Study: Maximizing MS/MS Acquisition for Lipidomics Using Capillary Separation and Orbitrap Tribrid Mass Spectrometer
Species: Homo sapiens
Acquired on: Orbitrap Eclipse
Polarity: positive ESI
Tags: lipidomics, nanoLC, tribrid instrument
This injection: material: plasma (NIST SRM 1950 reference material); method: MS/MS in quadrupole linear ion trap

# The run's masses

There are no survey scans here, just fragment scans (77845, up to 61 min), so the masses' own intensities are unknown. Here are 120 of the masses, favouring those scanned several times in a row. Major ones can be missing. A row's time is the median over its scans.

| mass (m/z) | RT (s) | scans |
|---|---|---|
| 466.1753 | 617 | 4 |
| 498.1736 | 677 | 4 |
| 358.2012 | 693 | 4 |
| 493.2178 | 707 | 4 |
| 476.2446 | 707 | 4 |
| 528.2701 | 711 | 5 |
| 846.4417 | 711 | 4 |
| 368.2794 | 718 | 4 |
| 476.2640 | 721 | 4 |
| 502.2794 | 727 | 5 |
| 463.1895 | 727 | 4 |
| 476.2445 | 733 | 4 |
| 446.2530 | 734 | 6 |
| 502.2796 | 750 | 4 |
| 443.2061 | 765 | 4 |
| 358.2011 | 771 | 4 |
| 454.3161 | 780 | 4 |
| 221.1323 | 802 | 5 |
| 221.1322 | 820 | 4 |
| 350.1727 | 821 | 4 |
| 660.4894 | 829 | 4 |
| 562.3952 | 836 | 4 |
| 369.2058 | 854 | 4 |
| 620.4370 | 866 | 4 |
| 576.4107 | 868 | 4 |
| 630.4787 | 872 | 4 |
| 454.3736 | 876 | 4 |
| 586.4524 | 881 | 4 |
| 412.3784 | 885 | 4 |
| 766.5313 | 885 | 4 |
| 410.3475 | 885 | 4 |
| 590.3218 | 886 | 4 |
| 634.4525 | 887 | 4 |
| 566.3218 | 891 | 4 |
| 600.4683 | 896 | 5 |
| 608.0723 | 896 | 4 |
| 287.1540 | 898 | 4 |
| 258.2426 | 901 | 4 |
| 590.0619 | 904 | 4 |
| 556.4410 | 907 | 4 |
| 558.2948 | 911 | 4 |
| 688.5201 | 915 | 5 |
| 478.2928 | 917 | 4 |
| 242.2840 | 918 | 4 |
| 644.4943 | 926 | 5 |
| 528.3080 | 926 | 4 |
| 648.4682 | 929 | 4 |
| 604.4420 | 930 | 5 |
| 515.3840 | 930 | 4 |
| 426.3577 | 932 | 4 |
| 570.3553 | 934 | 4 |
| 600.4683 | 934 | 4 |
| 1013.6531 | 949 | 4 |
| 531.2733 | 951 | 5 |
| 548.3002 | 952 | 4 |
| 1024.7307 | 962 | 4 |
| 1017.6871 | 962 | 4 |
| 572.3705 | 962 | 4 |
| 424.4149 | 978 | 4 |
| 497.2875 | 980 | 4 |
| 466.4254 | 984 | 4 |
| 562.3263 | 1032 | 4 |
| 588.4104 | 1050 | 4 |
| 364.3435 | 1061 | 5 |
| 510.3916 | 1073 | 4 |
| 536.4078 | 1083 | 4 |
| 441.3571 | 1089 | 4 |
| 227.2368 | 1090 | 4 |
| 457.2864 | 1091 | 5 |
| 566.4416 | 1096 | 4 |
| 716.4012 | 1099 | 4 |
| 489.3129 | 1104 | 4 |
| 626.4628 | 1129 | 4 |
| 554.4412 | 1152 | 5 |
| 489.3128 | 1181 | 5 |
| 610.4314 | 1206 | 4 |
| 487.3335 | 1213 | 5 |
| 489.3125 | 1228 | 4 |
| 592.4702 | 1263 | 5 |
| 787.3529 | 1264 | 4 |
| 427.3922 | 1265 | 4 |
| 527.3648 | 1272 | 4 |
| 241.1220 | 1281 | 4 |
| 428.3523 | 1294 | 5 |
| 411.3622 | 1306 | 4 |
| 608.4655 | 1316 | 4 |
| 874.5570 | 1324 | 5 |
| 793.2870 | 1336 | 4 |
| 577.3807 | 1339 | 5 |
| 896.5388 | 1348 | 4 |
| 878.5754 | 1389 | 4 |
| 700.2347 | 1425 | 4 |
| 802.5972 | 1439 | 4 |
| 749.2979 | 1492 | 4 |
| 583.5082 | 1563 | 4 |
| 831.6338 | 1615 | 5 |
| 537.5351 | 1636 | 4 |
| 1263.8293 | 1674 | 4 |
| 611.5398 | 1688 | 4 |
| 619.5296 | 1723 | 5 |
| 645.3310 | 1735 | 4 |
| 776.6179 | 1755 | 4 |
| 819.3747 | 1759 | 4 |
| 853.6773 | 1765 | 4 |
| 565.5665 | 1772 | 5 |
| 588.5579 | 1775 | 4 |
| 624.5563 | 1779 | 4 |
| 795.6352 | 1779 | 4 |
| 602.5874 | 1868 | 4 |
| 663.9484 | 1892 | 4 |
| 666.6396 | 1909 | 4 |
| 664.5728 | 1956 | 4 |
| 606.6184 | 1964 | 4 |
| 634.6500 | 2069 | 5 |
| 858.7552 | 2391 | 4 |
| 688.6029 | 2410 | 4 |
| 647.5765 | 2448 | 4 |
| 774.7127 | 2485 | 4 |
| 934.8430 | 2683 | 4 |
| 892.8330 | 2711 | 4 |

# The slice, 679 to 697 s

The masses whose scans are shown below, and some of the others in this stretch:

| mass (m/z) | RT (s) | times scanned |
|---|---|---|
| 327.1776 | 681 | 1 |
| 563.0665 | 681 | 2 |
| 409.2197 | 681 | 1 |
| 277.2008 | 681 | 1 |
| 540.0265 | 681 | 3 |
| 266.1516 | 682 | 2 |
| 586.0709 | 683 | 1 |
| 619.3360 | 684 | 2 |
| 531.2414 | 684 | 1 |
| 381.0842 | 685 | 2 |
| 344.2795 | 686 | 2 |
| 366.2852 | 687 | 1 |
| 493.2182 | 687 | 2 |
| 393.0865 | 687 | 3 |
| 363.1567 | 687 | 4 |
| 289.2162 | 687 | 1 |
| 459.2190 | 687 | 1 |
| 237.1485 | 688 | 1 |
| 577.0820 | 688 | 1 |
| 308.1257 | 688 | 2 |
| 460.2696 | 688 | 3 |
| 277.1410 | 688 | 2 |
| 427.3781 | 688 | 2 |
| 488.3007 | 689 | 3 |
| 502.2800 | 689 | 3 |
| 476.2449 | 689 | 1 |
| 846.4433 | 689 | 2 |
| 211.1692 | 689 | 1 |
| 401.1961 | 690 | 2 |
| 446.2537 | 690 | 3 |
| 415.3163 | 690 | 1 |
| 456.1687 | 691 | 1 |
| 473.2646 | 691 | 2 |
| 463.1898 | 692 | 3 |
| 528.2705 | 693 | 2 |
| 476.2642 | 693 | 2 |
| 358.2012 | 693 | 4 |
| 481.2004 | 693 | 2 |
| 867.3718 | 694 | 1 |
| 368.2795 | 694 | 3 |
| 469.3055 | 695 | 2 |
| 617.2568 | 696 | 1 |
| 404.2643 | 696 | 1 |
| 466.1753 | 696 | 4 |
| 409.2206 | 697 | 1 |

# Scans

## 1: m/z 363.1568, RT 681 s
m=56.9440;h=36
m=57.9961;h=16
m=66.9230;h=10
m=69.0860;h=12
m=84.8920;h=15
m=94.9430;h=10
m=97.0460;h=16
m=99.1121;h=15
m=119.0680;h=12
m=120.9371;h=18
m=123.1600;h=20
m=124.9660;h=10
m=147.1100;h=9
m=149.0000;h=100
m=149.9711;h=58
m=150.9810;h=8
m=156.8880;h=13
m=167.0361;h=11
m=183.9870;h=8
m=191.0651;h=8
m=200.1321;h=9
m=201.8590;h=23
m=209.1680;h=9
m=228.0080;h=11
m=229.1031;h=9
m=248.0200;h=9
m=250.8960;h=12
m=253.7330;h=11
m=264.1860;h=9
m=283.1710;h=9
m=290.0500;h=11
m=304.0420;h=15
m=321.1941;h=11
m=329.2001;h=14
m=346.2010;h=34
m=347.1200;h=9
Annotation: Ion formula probably C21H24NaO4+. This ion alone may not settle the call. Much of the strong signal is not assigned to this ion.

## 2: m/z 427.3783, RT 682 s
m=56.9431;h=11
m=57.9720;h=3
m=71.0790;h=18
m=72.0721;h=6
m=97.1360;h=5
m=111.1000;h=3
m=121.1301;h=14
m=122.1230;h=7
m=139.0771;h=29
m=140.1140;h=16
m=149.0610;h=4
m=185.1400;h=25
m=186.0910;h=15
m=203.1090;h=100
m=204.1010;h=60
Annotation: Composition C26H51O4+; not identified further. This scan alone may not settle the call. Much of the strong signal is not assigned to this ion.

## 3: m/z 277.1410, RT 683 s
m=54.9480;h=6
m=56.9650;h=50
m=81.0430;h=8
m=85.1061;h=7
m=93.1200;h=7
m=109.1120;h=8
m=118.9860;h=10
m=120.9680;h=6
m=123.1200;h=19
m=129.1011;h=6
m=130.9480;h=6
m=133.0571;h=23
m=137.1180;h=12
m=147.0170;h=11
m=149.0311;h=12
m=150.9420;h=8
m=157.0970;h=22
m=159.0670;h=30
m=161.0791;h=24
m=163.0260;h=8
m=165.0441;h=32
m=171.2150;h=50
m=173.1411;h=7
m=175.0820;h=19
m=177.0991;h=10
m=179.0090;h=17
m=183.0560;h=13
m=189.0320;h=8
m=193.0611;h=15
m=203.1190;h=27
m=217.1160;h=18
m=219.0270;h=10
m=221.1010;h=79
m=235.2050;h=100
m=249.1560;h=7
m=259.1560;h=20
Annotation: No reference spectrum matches. Formula: undetermined.

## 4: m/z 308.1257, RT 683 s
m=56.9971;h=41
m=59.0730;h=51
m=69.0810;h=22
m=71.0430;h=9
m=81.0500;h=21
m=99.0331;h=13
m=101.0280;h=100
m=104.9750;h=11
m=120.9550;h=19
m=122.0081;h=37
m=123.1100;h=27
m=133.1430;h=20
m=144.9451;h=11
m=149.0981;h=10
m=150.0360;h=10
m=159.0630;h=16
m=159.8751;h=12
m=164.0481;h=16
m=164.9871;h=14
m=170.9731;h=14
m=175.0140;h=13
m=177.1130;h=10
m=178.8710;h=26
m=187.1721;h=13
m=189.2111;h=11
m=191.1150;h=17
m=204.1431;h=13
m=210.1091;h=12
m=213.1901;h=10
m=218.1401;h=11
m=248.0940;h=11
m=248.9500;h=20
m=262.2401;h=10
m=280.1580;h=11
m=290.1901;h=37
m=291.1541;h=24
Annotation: Ion formula probably C17H19NNaO3+. This ion alone may not settle the call.

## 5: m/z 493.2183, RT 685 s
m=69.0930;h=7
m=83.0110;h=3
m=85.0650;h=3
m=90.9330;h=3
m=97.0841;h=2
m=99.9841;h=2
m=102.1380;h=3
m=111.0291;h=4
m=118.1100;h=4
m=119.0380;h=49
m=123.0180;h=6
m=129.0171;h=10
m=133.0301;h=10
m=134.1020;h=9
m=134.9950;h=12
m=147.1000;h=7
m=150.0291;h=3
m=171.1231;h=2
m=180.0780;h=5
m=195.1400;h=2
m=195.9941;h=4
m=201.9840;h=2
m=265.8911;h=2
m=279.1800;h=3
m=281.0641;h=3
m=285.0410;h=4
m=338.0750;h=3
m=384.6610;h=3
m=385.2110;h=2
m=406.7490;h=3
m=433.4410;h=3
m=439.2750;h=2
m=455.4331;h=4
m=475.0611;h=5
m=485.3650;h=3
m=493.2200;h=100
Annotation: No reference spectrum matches. Formula: undetermined.

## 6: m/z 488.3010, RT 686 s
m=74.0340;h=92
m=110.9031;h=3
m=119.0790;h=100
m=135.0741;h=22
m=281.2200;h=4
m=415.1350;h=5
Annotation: Ion formula probably C28H42NO6+. This scan alone may not settle the call.

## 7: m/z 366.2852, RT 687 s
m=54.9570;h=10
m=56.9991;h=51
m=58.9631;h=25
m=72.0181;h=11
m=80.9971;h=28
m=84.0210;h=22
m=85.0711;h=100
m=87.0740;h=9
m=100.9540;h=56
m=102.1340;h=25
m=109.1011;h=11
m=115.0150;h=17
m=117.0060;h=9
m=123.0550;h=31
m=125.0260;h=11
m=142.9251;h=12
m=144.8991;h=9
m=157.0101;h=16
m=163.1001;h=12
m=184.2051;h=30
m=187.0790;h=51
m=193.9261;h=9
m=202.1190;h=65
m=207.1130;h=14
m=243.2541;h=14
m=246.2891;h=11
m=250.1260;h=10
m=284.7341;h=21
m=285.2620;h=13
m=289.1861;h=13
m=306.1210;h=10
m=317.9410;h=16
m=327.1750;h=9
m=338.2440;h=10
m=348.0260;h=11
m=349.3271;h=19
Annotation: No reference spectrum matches. Formula: undetermined.

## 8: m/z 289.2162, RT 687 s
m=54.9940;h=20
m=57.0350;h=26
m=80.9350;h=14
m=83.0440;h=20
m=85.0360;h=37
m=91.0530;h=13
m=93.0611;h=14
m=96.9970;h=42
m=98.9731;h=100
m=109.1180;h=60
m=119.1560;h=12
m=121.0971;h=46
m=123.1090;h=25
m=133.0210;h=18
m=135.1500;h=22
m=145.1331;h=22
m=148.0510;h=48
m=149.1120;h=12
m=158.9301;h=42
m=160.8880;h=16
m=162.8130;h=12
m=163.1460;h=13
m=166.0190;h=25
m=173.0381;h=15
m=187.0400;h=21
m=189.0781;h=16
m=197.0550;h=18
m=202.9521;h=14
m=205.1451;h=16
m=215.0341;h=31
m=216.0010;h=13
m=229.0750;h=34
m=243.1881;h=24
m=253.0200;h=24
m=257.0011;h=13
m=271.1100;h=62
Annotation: Ion formula probably C19H29O2+. Much of the strong signal is not assigned to this ion.

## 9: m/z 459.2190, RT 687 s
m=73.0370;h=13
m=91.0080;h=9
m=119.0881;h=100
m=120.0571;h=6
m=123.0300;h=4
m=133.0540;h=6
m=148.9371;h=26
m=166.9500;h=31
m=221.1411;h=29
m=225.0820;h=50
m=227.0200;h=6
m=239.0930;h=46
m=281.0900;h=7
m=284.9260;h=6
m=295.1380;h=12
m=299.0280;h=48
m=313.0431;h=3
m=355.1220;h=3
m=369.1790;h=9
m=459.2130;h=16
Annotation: Likely siloxane background ion. This scan alone may not settle the call.

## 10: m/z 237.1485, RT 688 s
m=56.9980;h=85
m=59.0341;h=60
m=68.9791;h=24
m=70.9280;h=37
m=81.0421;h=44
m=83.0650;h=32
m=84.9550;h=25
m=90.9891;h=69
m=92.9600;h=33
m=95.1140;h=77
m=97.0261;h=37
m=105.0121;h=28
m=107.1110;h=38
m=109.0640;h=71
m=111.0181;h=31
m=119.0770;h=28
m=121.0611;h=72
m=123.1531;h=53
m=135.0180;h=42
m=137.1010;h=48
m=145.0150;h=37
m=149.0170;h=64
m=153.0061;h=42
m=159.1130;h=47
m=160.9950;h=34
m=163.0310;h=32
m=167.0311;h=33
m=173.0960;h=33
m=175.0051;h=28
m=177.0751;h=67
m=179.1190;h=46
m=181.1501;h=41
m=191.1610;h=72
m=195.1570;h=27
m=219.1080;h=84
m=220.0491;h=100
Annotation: Ion formula probably C14H21O3+. Much of the strong signal is not assigned to this ion.

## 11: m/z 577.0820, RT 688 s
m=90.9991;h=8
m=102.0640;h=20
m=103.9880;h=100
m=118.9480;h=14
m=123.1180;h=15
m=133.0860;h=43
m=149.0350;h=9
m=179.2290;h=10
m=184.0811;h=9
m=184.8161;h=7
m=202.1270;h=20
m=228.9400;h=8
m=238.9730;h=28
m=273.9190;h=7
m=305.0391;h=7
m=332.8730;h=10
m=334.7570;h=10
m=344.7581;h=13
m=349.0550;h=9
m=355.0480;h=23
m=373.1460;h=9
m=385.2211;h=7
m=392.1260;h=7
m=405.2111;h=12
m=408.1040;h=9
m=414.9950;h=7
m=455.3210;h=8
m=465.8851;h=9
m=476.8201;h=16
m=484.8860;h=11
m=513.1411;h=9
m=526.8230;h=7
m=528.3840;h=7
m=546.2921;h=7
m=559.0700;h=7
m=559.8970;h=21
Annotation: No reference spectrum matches. Formula: undetermined.

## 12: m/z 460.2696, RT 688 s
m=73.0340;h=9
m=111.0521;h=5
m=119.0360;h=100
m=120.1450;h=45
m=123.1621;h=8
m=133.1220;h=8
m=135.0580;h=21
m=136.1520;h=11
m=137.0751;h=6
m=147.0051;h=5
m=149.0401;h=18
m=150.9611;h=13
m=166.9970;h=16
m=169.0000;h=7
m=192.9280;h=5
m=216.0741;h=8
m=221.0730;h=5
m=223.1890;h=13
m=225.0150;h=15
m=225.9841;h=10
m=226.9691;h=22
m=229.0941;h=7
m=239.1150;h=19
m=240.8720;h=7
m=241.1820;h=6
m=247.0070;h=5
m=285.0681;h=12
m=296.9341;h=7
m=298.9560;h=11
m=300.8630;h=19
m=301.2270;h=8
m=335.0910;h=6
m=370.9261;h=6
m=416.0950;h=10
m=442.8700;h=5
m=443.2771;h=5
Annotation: Ion formula probably C26H38NO6+. Much of the strong signal is not assigned to this ion.

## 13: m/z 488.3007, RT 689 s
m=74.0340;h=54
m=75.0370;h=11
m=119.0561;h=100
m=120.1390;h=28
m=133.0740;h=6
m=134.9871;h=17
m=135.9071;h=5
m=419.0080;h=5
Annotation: Ion formula probably C28H42NO6+. This scan alone may not settle the call. Much of the strong signal is not assigned to this ion.

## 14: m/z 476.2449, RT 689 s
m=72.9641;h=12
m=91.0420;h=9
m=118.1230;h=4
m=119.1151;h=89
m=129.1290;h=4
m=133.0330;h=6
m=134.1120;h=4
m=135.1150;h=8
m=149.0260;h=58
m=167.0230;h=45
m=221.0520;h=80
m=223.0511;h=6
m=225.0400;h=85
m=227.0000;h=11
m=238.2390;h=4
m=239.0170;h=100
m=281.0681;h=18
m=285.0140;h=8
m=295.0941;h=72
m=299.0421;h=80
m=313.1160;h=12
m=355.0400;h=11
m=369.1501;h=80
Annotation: Likely siloxane background ion. This scan alone may not settle the call.

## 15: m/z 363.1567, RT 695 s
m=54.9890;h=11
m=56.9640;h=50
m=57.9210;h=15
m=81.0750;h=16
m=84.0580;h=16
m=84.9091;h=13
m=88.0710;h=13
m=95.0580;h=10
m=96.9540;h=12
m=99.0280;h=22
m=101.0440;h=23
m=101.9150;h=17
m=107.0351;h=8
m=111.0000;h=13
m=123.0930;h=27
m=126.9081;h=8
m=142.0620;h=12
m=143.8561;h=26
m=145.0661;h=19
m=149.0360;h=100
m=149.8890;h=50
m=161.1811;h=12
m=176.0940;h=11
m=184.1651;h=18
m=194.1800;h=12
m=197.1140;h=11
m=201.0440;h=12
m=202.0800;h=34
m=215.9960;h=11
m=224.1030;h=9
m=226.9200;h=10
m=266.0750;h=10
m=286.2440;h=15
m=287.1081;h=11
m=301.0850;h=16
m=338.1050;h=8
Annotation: Ion formula probably C21H24NaO4+. This scan alone may not settle the call. Much of the strong signal is not assigned to this ion.

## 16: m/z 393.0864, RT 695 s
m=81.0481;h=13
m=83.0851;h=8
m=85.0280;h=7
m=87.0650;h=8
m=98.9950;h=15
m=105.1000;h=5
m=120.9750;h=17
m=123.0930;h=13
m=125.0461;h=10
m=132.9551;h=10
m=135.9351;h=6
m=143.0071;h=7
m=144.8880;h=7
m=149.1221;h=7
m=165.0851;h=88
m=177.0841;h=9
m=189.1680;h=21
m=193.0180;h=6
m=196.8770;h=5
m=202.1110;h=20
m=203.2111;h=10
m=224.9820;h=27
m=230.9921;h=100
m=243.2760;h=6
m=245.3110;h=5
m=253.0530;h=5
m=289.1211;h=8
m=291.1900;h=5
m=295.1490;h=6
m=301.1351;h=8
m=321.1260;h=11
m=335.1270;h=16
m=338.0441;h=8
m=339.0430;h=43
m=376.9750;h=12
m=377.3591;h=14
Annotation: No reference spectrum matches. Formula: undetermined.

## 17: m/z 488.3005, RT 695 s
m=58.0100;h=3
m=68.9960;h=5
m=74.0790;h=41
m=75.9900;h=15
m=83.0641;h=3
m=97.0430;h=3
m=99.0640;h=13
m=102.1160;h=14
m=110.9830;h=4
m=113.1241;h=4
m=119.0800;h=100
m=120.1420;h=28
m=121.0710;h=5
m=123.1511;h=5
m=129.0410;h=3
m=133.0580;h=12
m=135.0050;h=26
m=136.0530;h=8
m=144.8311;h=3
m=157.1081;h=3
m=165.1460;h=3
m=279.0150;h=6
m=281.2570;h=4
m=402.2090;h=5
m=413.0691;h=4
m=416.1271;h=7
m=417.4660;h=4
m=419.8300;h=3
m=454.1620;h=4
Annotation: Ion formula probably C28H42NO6+. This scan alone may not settle the call.

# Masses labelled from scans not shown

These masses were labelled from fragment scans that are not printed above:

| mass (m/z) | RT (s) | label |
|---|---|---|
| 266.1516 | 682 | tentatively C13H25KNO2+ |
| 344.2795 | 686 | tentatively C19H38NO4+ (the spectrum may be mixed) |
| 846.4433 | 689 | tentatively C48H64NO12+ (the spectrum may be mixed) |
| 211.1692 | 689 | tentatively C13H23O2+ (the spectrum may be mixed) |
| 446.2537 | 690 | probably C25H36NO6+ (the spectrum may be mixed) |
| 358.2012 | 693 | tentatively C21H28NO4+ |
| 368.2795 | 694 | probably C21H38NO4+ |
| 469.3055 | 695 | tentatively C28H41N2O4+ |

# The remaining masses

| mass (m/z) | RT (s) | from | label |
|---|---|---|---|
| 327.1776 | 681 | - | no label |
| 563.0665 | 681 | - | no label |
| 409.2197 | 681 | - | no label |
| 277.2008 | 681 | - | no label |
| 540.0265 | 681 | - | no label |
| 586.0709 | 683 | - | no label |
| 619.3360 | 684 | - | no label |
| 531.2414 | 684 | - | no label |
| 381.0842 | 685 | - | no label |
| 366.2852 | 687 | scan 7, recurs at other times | no label (perhaps background, or a peak's tail) |
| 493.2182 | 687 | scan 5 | no label |
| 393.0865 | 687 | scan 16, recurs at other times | no label (perhaps background, or a peak's tail) |
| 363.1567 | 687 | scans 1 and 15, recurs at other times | tentatively C21H24NaO4+ (the spectrum may be mixed) (perhaps background, or a peak's tail) |
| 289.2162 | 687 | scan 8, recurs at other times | tentatively C19H29O2+ (the spectrum may be mixed) (perhaps background, or a peak's tail) |
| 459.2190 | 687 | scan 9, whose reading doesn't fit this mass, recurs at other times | no label (perhaps background, or a peak's tail) |
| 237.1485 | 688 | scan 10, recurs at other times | tentatively C14H21O3+ (the spectrum may be mixed) (perhaps background, or a peak's tail) |
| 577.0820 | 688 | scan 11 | no label |
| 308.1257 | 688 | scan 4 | tentatively C17H19NNaO3+ |
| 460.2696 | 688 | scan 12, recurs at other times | tentatively C26H38NO6+ (the spectrum may be mixed) (perhaps background, or a peak's tail) |
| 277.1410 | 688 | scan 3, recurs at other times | no label (perhaps background, or a peak's tail) |
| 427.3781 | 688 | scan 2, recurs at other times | probably C26H51O4+ (the spectrum may be mixed) (perhaps background, or a peak's tail) |
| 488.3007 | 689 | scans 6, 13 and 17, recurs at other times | tentatively C28H42NO6+ (perhaps background, or a peak's tail) |
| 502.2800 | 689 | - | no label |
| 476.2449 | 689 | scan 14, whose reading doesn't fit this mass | no label |
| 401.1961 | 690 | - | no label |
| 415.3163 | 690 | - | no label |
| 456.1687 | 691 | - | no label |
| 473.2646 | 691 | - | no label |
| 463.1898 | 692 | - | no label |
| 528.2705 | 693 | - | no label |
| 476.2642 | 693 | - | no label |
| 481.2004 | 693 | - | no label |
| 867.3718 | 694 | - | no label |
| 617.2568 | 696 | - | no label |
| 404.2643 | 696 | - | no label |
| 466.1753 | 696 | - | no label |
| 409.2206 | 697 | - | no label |